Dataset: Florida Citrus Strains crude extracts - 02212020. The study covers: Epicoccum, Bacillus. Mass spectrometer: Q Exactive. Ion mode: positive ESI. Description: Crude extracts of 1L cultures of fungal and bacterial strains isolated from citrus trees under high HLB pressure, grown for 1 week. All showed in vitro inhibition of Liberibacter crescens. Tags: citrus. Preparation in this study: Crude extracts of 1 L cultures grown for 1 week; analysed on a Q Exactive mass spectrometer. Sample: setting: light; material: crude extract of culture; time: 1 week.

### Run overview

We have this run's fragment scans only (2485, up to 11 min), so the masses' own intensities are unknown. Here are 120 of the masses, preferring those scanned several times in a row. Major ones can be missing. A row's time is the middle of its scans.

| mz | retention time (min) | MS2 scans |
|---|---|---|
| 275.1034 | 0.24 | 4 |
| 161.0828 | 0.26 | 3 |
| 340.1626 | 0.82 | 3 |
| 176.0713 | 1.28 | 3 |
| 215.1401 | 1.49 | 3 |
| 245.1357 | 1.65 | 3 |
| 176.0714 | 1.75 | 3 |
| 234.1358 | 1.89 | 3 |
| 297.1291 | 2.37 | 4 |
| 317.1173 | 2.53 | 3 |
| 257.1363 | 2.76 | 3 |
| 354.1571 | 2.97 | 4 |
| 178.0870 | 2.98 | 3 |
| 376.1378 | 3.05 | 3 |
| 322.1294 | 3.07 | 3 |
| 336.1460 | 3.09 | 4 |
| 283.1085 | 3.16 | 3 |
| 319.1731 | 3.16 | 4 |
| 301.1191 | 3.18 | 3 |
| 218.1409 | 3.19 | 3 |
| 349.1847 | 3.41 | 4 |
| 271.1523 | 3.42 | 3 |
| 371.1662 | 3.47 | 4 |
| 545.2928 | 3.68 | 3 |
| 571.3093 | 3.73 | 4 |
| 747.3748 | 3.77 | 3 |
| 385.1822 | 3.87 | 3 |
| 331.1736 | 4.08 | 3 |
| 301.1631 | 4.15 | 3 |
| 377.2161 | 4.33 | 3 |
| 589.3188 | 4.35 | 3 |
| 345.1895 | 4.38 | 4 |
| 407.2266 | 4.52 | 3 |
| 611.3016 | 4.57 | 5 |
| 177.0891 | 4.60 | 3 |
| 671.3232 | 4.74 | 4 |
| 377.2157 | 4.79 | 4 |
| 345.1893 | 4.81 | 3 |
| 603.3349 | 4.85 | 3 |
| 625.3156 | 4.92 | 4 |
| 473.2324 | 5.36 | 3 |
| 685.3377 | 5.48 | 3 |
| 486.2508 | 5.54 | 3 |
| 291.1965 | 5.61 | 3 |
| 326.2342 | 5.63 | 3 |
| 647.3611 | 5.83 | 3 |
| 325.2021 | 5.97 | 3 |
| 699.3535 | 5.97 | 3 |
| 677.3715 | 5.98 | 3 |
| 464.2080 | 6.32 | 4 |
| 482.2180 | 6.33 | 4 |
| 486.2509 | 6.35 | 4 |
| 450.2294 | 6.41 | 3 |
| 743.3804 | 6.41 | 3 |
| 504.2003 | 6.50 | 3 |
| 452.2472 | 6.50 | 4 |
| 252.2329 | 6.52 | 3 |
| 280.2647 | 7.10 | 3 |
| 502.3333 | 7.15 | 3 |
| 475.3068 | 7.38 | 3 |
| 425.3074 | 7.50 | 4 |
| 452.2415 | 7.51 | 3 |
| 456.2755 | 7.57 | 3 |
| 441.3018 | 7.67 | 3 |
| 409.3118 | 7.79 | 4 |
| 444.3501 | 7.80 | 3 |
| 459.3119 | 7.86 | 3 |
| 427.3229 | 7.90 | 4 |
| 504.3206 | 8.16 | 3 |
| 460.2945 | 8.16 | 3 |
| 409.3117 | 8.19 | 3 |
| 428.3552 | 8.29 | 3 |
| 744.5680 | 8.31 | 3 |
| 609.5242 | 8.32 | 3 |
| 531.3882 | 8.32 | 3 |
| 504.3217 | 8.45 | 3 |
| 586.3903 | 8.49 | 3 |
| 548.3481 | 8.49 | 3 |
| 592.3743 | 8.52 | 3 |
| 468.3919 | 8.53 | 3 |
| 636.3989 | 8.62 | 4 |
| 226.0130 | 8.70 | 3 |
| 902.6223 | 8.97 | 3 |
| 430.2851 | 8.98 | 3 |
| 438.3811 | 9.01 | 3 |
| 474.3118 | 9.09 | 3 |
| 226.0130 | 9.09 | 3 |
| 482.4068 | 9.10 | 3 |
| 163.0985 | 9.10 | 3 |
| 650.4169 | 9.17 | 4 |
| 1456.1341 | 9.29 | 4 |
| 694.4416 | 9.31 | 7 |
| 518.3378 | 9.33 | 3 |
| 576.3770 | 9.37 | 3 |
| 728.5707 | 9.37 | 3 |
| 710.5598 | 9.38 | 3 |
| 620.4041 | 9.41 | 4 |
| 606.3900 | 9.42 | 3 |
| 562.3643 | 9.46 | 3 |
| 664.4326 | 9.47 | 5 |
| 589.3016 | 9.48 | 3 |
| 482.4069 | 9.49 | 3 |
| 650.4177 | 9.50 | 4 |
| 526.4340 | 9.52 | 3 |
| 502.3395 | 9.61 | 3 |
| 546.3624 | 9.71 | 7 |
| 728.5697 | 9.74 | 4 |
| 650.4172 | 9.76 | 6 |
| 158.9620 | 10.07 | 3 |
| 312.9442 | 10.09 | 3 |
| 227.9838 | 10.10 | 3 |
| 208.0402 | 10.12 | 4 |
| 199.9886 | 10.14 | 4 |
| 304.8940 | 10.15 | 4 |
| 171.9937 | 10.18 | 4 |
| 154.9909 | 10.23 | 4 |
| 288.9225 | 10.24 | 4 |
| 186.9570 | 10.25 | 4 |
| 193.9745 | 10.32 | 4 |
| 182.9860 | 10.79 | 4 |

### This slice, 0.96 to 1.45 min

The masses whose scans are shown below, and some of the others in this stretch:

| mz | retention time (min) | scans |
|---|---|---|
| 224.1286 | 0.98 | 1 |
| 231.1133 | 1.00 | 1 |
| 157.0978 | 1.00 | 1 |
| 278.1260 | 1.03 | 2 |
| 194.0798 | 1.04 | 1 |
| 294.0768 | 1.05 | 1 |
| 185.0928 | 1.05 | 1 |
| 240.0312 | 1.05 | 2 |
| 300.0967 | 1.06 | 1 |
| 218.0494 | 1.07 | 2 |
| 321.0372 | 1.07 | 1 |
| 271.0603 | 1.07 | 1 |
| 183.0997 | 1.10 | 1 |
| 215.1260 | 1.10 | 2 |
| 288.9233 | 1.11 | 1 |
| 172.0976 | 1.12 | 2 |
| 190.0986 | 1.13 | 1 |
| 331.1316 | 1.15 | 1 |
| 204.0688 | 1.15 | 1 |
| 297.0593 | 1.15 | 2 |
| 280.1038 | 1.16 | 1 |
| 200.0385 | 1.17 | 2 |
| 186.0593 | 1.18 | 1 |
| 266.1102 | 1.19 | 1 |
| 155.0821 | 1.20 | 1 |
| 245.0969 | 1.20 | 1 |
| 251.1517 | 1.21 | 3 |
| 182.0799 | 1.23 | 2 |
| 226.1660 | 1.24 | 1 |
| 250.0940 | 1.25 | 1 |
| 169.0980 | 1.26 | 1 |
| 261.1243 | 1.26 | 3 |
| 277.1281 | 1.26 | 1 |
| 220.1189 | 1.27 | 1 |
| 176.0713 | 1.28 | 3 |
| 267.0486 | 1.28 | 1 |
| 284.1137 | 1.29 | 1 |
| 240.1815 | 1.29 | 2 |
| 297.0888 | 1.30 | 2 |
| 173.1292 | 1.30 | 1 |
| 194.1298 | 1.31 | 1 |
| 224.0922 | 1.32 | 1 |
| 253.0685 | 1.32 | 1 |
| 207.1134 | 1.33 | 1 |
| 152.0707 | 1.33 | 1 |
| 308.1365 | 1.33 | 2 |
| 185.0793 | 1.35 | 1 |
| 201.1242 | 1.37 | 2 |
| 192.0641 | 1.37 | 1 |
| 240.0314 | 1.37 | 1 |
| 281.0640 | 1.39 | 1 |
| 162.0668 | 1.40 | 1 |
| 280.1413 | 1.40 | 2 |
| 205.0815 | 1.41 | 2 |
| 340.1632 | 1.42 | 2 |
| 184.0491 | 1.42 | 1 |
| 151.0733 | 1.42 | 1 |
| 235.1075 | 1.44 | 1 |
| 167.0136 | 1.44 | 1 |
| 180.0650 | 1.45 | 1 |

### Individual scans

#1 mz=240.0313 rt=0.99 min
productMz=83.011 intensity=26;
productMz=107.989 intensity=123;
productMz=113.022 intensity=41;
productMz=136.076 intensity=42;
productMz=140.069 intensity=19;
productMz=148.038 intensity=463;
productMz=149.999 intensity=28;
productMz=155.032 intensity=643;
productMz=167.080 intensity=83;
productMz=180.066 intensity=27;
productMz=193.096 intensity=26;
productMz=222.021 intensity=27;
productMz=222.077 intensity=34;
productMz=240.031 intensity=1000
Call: Likely formula C8H11NO4S ([M+Na]+, ion C8H11NNaO4S+). Estimated probability 0.90.
Peak formulas, by exact mass:
- 240.031 = precursor
- 222.021 = C8H9NNaO3S+ (H2O lost)
- 155.032 = C5H8NaO4+ (C3H3NS lost)
- 149.999 = C5H5NNaOS+ (C3H6O3 lost)
- 148.038 = C6H7NNaO2+ (C2H4O2S lost)
- 136.076 = C8H10NO+
- 113.022 = C3H6NaO3+
- 107.989 = C3H3NNaS+
- 83.011 = C2H4NaO2+

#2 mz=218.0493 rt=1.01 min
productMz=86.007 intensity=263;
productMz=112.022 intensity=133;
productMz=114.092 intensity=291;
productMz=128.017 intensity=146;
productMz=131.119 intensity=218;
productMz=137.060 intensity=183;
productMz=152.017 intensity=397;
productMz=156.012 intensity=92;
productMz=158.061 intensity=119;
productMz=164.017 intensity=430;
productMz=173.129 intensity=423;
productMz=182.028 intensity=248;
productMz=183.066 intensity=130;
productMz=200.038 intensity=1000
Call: Elutes with scan 1, and together they fit one molecule, C8H11NO4S, as [M+Na]+ there and [M+H]+ here. That would make the ion C8H12NO4S+.
Peak formulas, by exact mass:
- 200.038 = C8H10NO3S+ (H2O lost)
- 182.028 = C8H8NO2S+ (2 H2O lost)
- 164.017 = C8H6NOS+ (3 H2O lost)
- 156.012 = C6H6NO2S+ (C2H6O2 lost)
- 152.017 = C7H6NOS+
- 137.060 = C8H9O2+ (H3NO2S lost)
- 128.017 = C5H6NOS+ (C3H6O3 lost)
- 114.092 = C6H12NO+
- 112.022 = C5H6NS+
- 86.007 = C3H4NS+

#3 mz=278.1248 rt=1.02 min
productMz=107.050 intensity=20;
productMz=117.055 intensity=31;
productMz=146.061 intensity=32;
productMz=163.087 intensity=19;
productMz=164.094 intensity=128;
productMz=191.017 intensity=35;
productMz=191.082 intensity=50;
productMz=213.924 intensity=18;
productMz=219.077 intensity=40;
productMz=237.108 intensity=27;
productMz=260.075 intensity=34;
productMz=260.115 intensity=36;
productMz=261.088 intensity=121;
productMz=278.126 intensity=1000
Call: Neutral losses: H2O to 260.115. Small ions: 164.094 C7H10N5+, 117.055 C5H9O3+. Formula candidates: C12H16N5O3+ 0.49.

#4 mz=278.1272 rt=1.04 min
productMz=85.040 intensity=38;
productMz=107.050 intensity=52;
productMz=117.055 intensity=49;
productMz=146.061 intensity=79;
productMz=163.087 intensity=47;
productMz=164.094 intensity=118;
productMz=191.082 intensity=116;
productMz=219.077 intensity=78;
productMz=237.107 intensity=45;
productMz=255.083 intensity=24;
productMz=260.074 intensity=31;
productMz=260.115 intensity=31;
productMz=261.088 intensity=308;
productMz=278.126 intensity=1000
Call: Small ions: 164.094 C7H10N5+, 117.055 C5H9O3+, 107.050 C7H7O+, 85.040 C3H5N2O+.

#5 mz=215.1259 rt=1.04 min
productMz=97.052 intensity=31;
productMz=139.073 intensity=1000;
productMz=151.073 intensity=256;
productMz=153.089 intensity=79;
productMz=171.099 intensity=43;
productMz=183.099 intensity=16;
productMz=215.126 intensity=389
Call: Tentatively 2-N,4-N-bis(methoxymethyl)-1,3,5-triazine-2,4,6-triamine, COCNc1nc(N)nc(NCOC)n1 or a related isomer (C7H14N6O2, [M+H]+). Estimated probability 0.51.

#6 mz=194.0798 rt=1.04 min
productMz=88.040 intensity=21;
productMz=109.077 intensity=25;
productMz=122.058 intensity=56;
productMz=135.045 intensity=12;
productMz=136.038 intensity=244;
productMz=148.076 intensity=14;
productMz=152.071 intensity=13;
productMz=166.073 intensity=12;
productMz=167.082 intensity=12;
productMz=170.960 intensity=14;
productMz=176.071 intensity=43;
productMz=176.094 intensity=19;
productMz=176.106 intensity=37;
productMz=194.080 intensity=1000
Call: Best ion formula, uncertain: C8H13NNaO3+. Estimated probability 0.63.
Peak formulas, by exact mass:
- 194.080 = precursor
- 152.071 = C8H10NO2+
- 136.038 = C5H7NNaO2+ (C3H6O lost)
- 135.045 = C8H7O2+
- 122.058 = C5H9NNaO+ (C3H4O2 lost)
- 88.040 = C3H6NO2+

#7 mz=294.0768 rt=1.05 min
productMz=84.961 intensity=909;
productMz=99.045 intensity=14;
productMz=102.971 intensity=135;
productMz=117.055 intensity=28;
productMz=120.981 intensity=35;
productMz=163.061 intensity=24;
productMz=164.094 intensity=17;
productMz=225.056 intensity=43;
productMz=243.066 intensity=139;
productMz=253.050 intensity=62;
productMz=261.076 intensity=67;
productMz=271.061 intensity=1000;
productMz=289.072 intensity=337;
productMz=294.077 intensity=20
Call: Probably not a sample metabolite as such: calcium adduct ion, CaC11H19O5Na+. Estimated probability 0.55.

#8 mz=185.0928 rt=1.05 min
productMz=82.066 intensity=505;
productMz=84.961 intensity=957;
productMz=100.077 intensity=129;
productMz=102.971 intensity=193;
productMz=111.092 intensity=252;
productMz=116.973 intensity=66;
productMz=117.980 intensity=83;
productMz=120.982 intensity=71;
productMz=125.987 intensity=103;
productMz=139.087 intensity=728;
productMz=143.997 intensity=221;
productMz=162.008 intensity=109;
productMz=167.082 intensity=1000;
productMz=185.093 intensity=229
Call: Likely formula C8H12N2O3 ([M+H]+, ion C8H13N2O3+). Estimated probability 0.79.
Peak formulas, by exact mass:
- 185.093 = precursor
- 167.082 = C8H11N2O2+ (H2O lost)
- 139.087 = C7H11N2O+ (CH2O2 lost)
- 111.092 = C6H11N2+ (C2H2O3 lost)
- 100.077 = C5H10NO+ (C3H3NO2 lost)
- 82.066 = C5H8N+
Structure candidates for C8H12N2O3 [M+H]+, most likely first:
- 5-(2-oxo-1H-imidazol-3-yl)pentanoic acid, O=C(O)CCCCn1cc[nH]c1=O, p=0.29
- something else, p=0.71

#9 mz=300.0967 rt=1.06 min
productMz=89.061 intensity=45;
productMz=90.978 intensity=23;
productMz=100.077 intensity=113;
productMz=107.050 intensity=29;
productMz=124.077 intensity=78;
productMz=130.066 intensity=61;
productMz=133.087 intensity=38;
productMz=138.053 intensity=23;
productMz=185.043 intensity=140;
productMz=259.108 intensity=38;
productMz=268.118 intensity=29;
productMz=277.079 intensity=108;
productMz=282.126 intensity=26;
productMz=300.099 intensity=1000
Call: Small ions: 133.087 C6H13O3+, 130.066 C9H8N+, 124.077 C7H10NO+, 107.050 C7H7O+, 100.077 C5H10NO+, 89.061 C4H9O2+.

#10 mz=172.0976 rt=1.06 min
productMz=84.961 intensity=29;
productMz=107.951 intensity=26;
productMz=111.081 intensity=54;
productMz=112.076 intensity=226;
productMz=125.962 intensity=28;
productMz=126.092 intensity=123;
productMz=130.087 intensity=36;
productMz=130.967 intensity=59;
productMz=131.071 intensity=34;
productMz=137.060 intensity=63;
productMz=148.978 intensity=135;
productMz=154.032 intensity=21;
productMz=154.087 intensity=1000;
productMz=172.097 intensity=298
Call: Likely formula C8H13NO3 ([M+H]+, ion C8H14NO3+). Estimated probability 0.84.
Peak formulas, by exact mass:
- 172.097 = precursor
- 154.087 = C8H12NO2+ (H2O lost)
- 137.060 = C8H9O2+ (H2O + NH3 lost)
- 126.092 = C7H12NO+ (CH2O2 lost)
- 112.076 = C6H10NO+ (C2H4O2 lost)
- 111.081 = C7H11O+ (CH3NO2 lost)

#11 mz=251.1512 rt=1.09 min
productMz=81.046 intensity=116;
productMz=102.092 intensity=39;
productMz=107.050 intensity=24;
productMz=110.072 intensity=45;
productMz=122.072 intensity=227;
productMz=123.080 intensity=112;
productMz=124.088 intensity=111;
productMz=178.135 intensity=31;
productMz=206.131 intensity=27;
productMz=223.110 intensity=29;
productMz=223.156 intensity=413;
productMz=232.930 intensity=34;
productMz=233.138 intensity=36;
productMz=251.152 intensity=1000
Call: Likely formula C12H18N4O2 ([M+H]+, ion C12H19N4O2+). Estimated probability 0.72. Likely class: Diazines.
Peak formulas, by exact mass:
- 251.152 = precursor
- 223.156 = C11H19N4O+ (CO lost)
- 206.131 = C11H16N3O+ (CH3NO lost)
- 178.135 = C10H16N3+ (C2H3NO2 lost)
- 124.088 = C6H10N3+
- 123.080 = C6H9N3+•
- 122.072 = C6H8N3+
- 110.072 = C5H8N3+
- 107.050 = C7H7O+
- 102.092 = C5H12NO+
- 81.046 = C4H5N2+
Structure candidates for C12H18N4O2 [M+H]+, most likely first:
- CC(=CCCO)N(C=O)Cc1cnc(C)nc1N, p=0.19
- CCC(=O)C(C)N(C=O)Cc1cnc(C)nc1N (in silico), p=0.09
- something else, p=0.72

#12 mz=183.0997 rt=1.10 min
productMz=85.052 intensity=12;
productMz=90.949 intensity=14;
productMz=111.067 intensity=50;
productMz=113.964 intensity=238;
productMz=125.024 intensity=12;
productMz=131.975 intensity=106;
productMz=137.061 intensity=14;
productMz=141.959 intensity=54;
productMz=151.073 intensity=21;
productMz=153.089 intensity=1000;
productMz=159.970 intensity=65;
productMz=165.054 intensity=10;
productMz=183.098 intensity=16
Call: Best ion formula, uncertain: C6H11N6O+. The call may need more than this one scan. Estimated probability 0.60.
Peak formulas, by exact mass:
- 183.098 = precursor
- 111.067 = C4H7N4+ (C2H4N2O lost)

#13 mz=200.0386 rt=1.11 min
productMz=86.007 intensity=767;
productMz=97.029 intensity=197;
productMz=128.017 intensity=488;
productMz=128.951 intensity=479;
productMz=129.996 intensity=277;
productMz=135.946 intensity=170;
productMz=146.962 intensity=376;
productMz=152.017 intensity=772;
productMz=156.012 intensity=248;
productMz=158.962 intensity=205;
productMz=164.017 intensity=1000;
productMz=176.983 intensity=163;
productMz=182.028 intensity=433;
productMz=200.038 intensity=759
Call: Composition C8H10NO3S+; not identified further. Estimated probability 1.00.
Peak formulas, by exact mass:
- 200.038 = precursor
- 182.028 = C8H8NO2S+ (H2O lost)
- 164.017 = C8H6NOS+ (2 H2O lost)
- 156.012 = C6H6NO2S+ (C2H4O lost)
- 152.017 = C7H6NOS+ (CH4O2 lost)
- 129.996 = C4H4NO2S+ (C4H6O lost)
- 128.017 = C5H6NOS+ (C3H4O2 lost)
- 97.029 = C5H5O2+
- 86.007 = C3H4NS+

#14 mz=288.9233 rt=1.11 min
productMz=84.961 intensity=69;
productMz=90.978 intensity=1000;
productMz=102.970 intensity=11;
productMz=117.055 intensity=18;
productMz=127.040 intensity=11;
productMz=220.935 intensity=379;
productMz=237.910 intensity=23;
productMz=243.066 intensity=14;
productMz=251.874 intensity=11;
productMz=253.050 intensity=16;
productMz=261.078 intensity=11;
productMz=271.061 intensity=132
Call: Reads as inorganic or metal-containing ion. Estimated probability 0.80.

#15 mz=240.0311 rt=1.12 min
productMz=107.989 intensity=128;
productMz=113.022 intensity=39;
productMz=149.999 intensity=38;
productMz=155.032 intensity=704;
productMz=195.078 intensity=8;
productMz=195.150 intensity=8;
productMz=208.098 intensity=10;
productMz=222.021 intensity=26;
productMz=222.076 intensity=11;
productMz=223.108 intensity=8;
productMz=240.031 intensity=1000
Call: Likely formula C8H11NO4S ([M+Na]+, ion C8H11NNaO4S+). This scan alone may not settle the call. Estimated probability 0.84.
Peak formulas, by exact mass:
- 240.031 = precursor
- 155.032 = C5H8NaO4+ (C3H3NS lost)
- 149.999 = C5H5NNaOS+ (C3H6O3 lost)
- 113.022 = C3H6NaO3+
- 107.989 = C3H3NNaS+

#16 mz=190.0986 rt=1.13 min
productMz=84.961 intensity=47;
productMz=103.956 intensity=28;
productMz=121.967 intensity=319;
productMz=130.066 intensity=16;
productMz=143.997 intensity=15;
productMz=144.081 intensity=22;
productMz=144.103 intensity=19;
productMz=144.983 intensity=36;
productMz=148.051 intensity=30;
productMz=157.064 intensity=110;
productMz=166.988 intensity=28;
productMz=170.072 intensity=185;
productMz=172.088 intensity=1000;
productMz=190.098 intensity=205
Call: Likely formula C10H11N3O ([M+H]+, ion C10H12N3O+). Estimated probability 0.81.
Peak formulas, by exact mass:
- 190.098 = precursor
- 172.088 = C10H10N3+ (H2O lost)
- 157.064 = C9H7N3+•

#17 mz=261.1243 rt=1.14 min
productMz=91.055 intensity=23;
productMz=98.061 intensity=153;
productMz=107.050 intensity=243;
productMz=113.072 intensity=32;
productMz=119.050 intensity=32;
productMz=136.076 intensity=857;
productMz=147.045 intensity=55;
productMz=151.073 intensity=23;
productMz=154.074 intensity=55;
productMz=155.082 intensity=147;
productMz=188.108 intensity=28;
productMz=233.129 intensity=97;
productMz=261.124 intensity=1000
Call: Level 2: cyclo(tyrosyl-prolyl) | C14H16N2O3 | [M+H]+ | O=C1NC(Cc2ccc(O)cc2)C(=O)N2CCCC12.
Peak formulas, by exact mass:
- 261.124 = precursor
- 233.129 = C13H17N2O2+ (CO lost)
- 188.108 = C12H14NO+ (C2H3NO2 lost)
- 155.082 = C7H11N2O2+
- 147.045 = C9H7O2+
- 136.076 = C8H10NO+ tyrosine immonium
- 119.050 = C8H7O+
- 113.072 = C5H9N2O+
- 107.050 = C7H7O+ hydroxybenzyl
- 98.061 = C5H8NO+

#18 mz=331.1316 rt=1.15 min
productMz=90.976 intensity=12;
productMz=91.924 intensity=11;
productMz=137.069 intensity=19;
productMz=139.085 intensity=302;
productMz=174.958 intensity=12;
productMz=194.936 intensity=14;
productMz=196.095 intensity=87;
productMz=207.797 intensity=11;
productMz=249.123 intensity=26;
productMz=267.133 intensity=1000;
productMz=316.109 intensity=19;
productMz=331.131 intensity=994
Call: Likely formula C12H24N2O5S ([M+Na]+, ion C12H24N2NaO5S+). Estimated probability 0.87.
Peak formulas, by exact mass:
- 331.131 = precursor
- 267.133 = C11H20N2NaO4+ (CH4OS lost)
- 196.095 = C8H15NNaO3+
- 139.085 = C5H12N2NaO+
Structure candidates for C12H24N2O5S [M+Na]+, most likely first:
- C[S+]([O-])CCNC(=O)CCNC(=O)C(O)C(C)(C)CO (in silico), p=0.14
- something else, p=0.86

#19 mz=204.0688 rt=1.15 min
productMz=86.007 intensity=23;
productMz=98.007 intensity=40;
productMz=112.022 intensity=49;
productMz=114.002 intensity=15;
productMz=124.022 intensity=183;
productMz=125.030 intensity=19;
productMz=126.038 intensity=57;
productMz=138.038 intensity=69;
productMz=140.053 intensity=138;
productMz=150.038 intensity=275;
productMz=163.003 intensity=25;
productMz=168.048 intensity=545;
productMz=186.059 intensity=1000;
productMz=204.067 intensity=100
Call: Best ion formula, uncertain: C8H14NO3S+. Estimated probability 0.51.
Peak formulas, by exact mass:
- 186.059 = C8H12NO2S+ (H2O lost)
- 168.048 = C8H10NOS+ (2 H2O lost)
- 150.038 = C8H8NS+ (3 H2O lost)
- 140.053 = C7H10NS+ (CH2O2 + H2O lost)
- 138.038 = C7H8NS+
- 126.038 = C6H8NS+ (C2H6O3 lost)
- 124.022 = C6H6NS+
- 112.022 = C5H6NS+ (C3H8O3 lost)
- 98.007 = C4H4NS+

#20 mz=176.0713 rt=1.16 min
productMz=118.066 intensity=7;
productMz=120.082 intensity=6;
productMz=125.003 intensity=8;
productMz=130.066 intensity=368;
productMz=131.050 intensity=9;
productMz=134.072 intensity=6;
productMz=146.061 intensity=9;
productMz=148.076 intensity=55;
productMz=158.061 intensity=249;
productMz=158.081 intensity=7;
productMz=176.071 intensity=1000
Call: Likely formula C10H9NO2 ([M+H]+, ion C10H10NO2+). Estimated probability 0.95.
Peak formulas, by exact mass:
- 176.071 = precursor
- 158.061 = C10H8NO+ (H2O lost)
- 148.076 = C9H10NO+ (CO lost)
- 130.066 = C9H8N+ (CH2O2 lost)

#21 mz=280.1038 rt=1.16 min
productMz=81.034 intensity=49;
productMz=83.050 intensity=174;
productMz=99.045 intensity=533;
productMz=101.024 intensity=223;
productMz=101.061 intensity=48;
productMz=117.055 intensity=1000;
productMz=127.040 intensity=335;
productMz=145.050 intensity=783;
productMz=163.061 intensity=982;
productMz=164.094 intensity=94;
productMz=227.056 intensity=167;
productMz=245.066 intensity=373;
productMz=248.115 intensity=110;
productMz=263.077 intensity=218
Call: Likely formula C10H14O8 ([M+NH4]+, ion C10H18NO8+). Estimated probability 1.00.
Peak formulas, by exact mass:
- 263.077 = C10H15O8+ (NH3 lost)
- 245.066 = C10H13O7+ (H2O + NH3 lost)
- 227.056 = C10H11O6+ (2 H2O + NH3 lost)
- 163.061 = C6H11O5+
- 145.050 = C6H9O4+
- 127.040 = C6H7O3+
- 117.055 = C5H9O3+
- 101.061 = C5H9O2+
- 101.024 = C4H5O3+
- 99.045 = C5H7O2+
- 83.050 = C5H7O+
- 81.034 = C5H5O+

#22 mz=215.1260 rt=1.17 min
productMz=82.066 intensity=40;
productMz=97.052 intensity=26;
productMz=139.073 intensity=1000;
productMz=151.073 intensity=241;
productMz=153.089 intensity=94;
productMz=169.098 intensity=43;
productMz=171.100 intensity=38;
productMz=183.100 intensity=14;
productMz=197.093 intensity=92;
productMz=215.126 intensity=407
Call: Tentatively 2-N,4-N-bis(methoxymethyl)-1,3,5-triazine-2,4,6-triamine, COCNc1nc(N)nc(NCOC)n1 or a related isomer (C7H14N6O2, [M+H]+). Estimated probability 0.51.

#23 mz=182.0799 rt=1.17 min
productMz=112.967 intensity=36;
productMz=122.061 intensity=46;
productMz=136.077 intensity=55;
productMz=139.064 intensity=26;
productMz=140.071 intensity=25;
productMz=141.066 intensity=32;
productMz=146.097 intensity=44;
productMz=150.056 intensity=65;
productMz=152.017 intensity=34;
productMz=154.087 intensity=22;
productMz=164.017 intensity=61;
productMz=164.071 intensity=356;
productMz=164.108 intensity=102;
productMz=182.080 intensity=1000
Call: Small ions: 154.087 C8H12NO2+, 141.066 C6H9N2O2+, 122.061 C7H8NO+.

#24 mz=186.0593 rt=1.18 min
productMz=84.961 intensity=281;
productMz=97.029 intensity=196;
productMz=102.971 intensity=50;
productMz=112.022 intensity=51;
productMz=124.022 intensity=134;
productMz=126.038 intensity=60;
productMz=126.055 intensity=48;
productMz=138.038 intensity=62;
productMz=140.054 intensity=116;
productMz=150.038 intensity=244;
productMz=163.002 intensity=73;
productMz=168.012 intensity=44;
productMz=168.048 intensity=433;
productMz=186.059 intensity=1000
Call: Best ion formula, uncertain: C8H12NO2S+. Estimated probability 0.65.
Peak formulas, by exact mass:
- 186.059 = precursor
- 168.048 = C8H10NOS+ (H2O lost)
- 150.038 = C8H8NS+ (2 H2O lost)
- 140.054 = C7H10NS+ (CH2O2 lost)
- 138.038 = C7H8NS+ (CH4O2 lost)
- 126.055 = C6H8NO2+ (C2H4S lost)
- 126.038 = C6H8NS+ (C2H4O2 lost)
- 124.022 = C6H6NS+ (C2H6O2 lost)
- 112.022 = C5H6NS+ (C3H6O2 lost)
- 97.029 = C5H5O2+ (C3H7NS lost)
Structure candidates for C8H11NO2S [M+H]+, most likely first:
- 5-(1,3-thiazol-2-yl)pentanoic acid, O=C(O)CCCCc1nccs1, p=0.10
- something else, p=0.90

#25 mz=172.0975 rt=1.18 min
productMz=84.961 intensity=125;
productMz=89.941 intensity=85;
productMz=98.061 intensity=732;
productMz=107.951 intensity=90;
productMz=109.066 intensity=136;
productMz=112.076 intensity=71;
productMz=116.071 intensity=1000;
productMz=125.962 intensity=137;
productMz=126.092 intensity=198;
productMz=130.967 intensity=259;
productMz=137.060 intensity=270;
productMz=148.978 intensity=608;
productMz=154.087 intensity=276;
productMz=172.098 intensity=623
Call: Composition C8H14NO3+; not identified further. Estimated probability 0.99.
Peak formulas, by exact mass:
- 172.098 = precursor
- 154.087 = C8H12NO2+ (H2O lost)
- 137.060 = C8H9O2+ (H2O + NH3 lost)
- 126.092 = C7H12NO+ (CH2O2 lost)
- 116.071 = C5H10NO2+ (C3H4O lost)
- 112.076 = C6H10NO+ (C2H4O2 lost)
- 109.066 = C7H9O+ (CH5NO2 lost)
- 98.061 = C5H8NO+ (C3H6O2 lost)

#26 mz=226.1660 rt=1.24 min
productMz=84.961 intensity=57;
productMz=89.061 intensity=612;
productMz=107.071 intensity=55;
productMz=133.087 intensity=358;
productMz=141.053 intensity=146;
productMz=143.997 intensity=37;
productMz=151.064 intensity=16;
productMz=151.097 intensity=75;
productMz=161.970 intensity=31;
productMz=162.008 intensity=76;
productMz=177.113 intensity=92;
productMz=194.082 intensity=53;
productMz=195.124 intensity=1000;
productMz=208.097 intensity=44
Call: Tentatively COCCOCCOCCOCCO (C9H20O5, [M+NH4]+). Estimated probability 0.66.
Peak formulas, by exact mass:
- 195.124 = C8H19O5+ (CH5N lost)
- 177.113 = C8H17O4+
- 151.097 = C6H15O4+ (C3H9NO lost)
- 133.087 = C6H13O3+
- 107.071 = C4H11O3+
- 89.061 = C4H9O2+
Structure candidates for C9H20O5 [M+NH4]+, most likely first:
- COCCOCCOCCOCCO, p=0.66
- something else, p=0.34

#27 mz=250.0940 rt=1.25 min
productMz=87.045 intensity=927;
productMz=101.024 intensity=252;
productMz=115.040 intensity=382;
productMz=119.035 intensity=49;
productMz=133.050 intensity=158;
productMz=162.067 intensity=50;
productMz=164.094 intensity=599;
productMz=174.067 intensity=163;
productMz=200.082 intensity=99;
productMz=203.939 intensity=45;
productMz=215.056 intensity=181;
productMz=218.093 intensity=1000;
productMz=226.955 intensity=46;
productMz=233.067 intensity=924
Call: Neutral losses: C3H2O3 to 164.094. Small ions: 164.094 C7H10N5+, 133.050 C5H9O4+, 115.040 C5H7O3+, 101.024 C4H5O3+, 87.045 C4H7O2+.

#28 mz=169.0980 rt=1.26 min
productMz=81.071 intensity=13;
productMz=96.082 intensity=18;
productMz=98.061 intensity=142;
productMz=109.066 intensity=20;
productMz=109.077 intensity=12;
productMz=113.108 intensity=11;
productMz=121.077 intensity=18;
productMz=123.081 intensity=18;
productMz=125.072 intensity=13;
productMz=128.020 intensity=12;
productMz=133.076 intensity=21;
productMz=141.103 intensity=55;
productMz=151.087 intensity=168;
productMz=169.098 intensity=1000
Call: Composition C8H13N2O2+; not identified further. Estimated probability 0.99.
Peak formulas, by exact mass:
- 169.098 = precursor
- 151.087 = C8H11N2O+ (H2O lost)
- 141.103 = C7H13N2O+ (CO lost)
- 133.076 = C8H9N2+ (2 H2O lost)
- 125.072 = C6H9N2O+ (C2H4O lost)
- 121.077 = C7H9N2+ (CH4O2 lost)
- 113.108 = C6H13N2+ (C2O2 lost)
- 109.077 = C6H9N2+ (C2H4O2 lost)
- 109.066 = C7H9O+ (CH4N2O lost)
- 98.061 = C5H8NO+ (C3H5NO lost)
- 96.082 = C6H10N+ (C2H3NO2 lost)
- 81.071 = C6H9+ (C2H4N2O2 lost)
Structure candidates for C8H12N2O2 [M+H]+, most likely first:
- Cyclo(-Ala-Pro), CC1N=C(O)C2CCCN2C1=O, p=0.15
- something else, p=0.85

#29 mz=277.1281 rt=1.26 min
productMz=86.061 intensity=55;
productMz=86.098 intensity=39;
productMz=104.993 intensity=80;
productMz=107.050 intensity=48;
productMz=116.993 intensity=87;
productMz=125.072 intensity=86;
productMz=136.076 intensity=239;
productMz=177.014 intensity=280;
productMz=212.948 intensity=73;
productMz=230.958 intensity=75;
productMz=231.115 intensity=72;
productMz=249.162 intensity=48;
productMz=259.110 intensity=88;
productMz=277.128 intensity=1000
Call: Small ions: 136.076 C8H10NO+, 125.072 C6H9N2O+, 107.050 C7H7O+, 86.061 C4H8NO+.

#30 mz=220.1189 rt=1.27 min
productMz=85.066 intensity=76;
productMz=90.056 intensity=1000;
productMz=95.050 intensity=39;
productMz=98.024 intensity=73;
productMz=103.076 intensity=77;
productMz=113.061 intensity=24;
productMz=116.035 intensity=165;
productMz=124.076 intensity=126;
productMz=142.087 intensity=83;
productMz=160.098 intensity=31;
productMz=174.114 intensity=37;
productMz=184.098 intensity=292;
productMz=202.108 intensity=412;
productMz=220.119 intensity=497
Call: C9H17NO5, seen as [M+H]+. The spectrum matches pantothenic acid, CC(C)(CO)C(O)C(=O)NCCC(=O)O (MSI level 2). Belongs to Organooxygen compounds.
Peak formulas, by exact mass:
- 220.119 = precursor
- 202.108 = C9H16NO4+ (H2O lost)
- 184.098 = C9H14NO3+ (2 H2O lost)
- 174.114 = C8H16NO3+ (CH2O2 lost)
- 160.098 = C7H14NO3+ (C2H4O2 lost)
- 142.087 = C7H12NO2+ (C2H6O3 lost)
- 124.076 = C7H10NO+
- 116.035 = C4H6NO3+
- 113.061 = C6H9O2+
- 103.076 = C5H11O2+
- 98.024 = C4H4NO2+
- 95.050 = C6H7O+
- 90.056 = C3H8NO2+
- 85.066 = C5H9O+

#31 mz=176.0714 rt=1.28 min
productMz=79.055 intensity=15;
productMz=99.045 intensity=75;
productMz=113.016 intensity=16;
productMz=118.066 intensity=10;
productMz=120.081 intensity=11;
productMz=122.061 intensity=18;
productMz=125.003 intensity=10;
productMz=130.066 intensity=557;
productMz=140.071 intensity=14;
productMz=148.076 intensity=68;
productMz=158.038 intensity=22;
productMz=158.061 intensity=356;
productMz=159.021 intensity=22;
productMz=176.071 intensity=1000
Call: Composition C10H10NO2+; not identified further. Estimated probability 1.00.
Peak formulas, by exact mass:
- 176.071 = precursor
- 158.061 = C10H8NO+ (H2O lost)
- 148.076 = C9H10NO+ (CO lost)
- 130.066 = C9H8N+ (CH2O2 lost)
- 99.045 = C5H7O2+ (C5H3N lost)

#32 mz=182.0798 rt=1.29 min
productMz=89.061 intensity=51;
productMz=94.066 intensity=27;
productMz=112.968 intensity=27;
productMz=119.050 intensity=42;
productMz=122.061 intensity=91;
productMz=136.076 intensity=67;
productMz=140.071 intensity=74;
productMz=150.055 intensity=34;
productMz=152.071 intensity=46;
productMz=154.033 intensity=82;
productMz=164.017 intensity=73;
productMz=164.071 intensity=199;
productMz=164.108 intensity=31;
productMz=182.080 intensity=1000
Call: Best ion formula, uncertain: C7H13NNaO3+. The call may need more than this one scan.

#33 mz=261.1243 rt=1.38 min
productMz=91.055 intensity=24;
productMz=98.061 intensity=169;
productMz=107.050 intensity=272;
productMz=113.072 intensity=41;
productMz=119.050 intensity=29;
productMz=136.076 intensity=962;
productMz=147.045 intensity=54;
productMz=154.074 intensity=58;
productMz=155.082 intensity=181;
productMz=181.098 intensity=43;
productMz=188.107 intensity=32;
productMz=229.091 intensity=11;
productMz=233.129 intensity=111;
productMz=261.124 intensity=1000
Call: Formula C14H16N2O3, ion [M+H]+. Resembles cyclo(tyrosyl-prolyl) (O=C1NC(Cc2ccc(O)cc2)C(=O)N2CCCC12) but not peak for peak; possibly an isomer.
Peak formulas, by exact mass:
- 261.124 = precursor
- 233.129 = C13H17N2O2+ (CO lost)
- 188.107 = C12H14NO+ (C2H3NO2 lost)
- 155.082 = C7H11N2O2+
- 147.045 = C9H7O2+
- 136.076 = C8H10NO+
- 119.050 = C8H7O+
- 113.072 = C5H9N2O+
- 107.050 = C7H7O+
- 98.061 = C5H8NO+

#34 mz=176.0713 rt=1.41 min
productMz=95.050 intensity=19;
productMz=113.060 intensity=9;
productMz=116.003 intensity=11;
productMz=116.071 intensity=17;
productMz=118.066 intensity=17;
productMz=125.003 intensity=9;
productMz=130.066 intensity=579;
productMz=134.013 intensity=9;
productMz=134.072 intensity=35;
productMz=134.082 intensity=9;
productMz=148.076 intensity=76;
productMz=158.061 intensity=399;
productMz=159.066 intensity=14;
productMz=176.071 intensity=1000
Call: Likely formula C10H9NO2 ([M+H]+, ion C10H10NO2+). Estimated probability 0.95.
Peak formulas, by exact mass:
- 176.071 = precursor
- 158.061 = C10H8NO+ (H2O lost)
- 148.076 = C9H10NO+ (CO lost)
- 130.066 = C9H8N+ (CH2O2 lost)

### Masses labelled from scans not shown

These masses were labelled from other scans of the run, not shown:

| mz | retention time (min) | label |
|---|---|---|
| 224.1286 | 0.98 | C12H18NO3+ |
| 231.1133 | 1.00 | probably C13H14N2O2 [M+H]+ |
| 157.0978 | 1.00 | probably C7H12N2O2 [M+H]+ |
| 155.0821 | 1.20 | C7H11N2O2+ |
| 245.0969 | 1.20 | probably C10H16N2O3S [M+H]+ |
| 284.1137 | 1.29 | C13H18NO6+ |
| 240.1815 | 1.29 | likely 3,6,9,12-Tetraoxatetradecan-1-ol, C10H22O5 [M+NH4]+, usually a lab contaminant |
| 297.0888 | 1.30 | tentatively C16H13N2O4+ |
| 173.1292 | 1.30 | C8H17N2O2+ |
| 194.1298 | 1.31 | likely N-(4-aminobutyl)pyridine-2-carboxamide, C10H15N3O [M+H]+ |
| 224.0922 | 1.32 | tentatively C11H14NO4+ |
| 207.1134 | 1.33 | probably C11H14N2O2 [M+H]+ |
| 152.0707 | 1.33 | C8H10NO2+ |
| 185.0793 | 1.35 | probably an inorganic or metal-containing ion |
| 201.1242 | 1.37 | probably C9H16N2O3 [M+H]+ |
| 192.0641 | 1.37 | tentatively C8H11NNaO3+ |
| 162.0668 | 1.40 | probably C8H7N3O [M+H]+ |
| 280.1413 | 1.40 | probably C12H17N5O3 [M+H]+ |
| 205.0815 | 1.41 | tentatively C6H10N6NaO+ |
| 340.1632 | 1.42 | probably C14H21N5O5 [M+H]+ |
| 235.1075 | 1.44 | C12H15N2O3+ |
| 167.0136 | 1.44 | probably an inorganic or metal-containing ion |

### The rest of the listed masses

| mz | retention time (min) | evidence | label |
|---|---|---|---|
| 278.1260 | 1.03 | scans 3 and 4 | unlabelled |
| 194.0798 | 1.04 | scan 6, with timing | probably [M+Na]+ of the molecule that gives 172.0976 (C8H13NO3) |
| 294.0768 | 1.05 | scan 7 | probably a calcium adduct ion |
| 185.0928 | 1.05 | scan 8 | probably C8H12N2O3 [M+H]+ |
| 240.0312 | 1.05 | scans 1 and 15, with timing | probably [M+Na]+ of the molecule that gives 218.0494 (C8H11NO4S) |
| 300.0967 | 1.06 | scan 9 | unlabelled |
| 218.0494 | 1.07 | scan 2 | probably C8H11NO4S [M+H]+ |
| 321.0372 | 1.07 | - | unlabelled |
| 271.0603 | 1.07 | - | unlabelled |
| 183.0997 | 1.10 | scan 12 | tentatively C6H11N6O+ |
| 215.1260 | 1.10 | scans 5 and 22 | tentatively 2-N,4-N-bis(methoxymethyl)-1,3,5-triazine-2,4,6-triamine or an isomer, C7H14N6O2 [M+H]+, usually a lab contaminant |
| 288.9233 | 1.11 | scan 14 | probably an inorganic or metal-containing ion |
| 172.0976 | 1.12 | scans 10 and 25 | probably C8H13NO3 [M+H]+ |
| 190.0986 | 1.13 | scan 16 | probably C10H11N3O [M+H]+ |
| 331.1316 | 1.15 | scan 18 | probably C12H24N2O5S [M+Na]+ |
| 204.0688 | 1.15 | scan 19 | tentatively C8H14NO3S+ |
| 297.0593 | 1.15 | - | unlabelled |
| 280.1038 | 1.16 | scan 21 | probably C10H14O8 [M+NH4]+ |
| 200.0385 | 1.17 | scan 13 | C8H10NO3S+ |
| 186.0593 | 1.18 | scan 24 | tentatively C8H12NO2S+ |
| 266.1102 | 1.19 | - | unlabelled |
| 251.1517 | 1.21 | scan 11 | probably C12H18N4O2 [M+H]+ |
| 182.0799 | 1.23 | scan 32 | tentatively C7H13NNaO3+ |
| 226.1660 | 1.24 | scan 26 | tentatively COCCOCCOCCOCCO, C9H20O5 [M+NH4]+, usually a lab contaminant |
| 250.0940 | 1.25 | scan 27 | unlabelled |
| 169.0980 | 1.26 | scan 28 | C8H13N2O2+ |
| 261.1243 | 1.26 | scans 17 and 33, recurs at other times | putatively cyclo(tyrosyl-prolyl), C14H16N2O3 [M+H]+ (perhaps background, or a peak's tail) |
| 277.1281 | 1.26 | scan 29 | unlabelled |
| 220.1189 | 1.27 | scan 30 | putatively pantothenic acid, C9H17NO5 [M+H]+ |
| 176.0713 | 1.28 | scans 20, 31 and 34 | probably C10H9NO2 [M+H]+ |
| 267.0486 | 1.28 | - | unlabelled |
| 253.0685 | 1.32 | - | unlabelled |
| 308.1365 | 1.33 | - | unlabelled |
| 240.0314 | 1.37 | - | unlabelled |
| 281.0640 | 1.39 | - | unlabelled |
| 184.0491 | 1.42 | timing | probably [M+Na]+ of the molecule that gives 162.0668 (C8H7N3O) |
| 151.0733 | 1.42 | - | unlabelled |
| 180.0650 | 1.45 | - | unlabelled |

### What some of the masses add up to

- At 1.07 min, 2 masses probably come from one molecule, C8H11NO4S: 218.0494 [M+H]+ and 240.0312 [M+Na]+.
- At 1.12 min, 2 masses probably come from one molecule, C8H13NO3: 172.0976 [M+H]+ and 194.0798 [M+Na]+.
- At 1.40 min, 2 masses probably come from one molecule, C8H7N3O: 162.0668 [M+H]+ and 184.0491 [M+Na]+.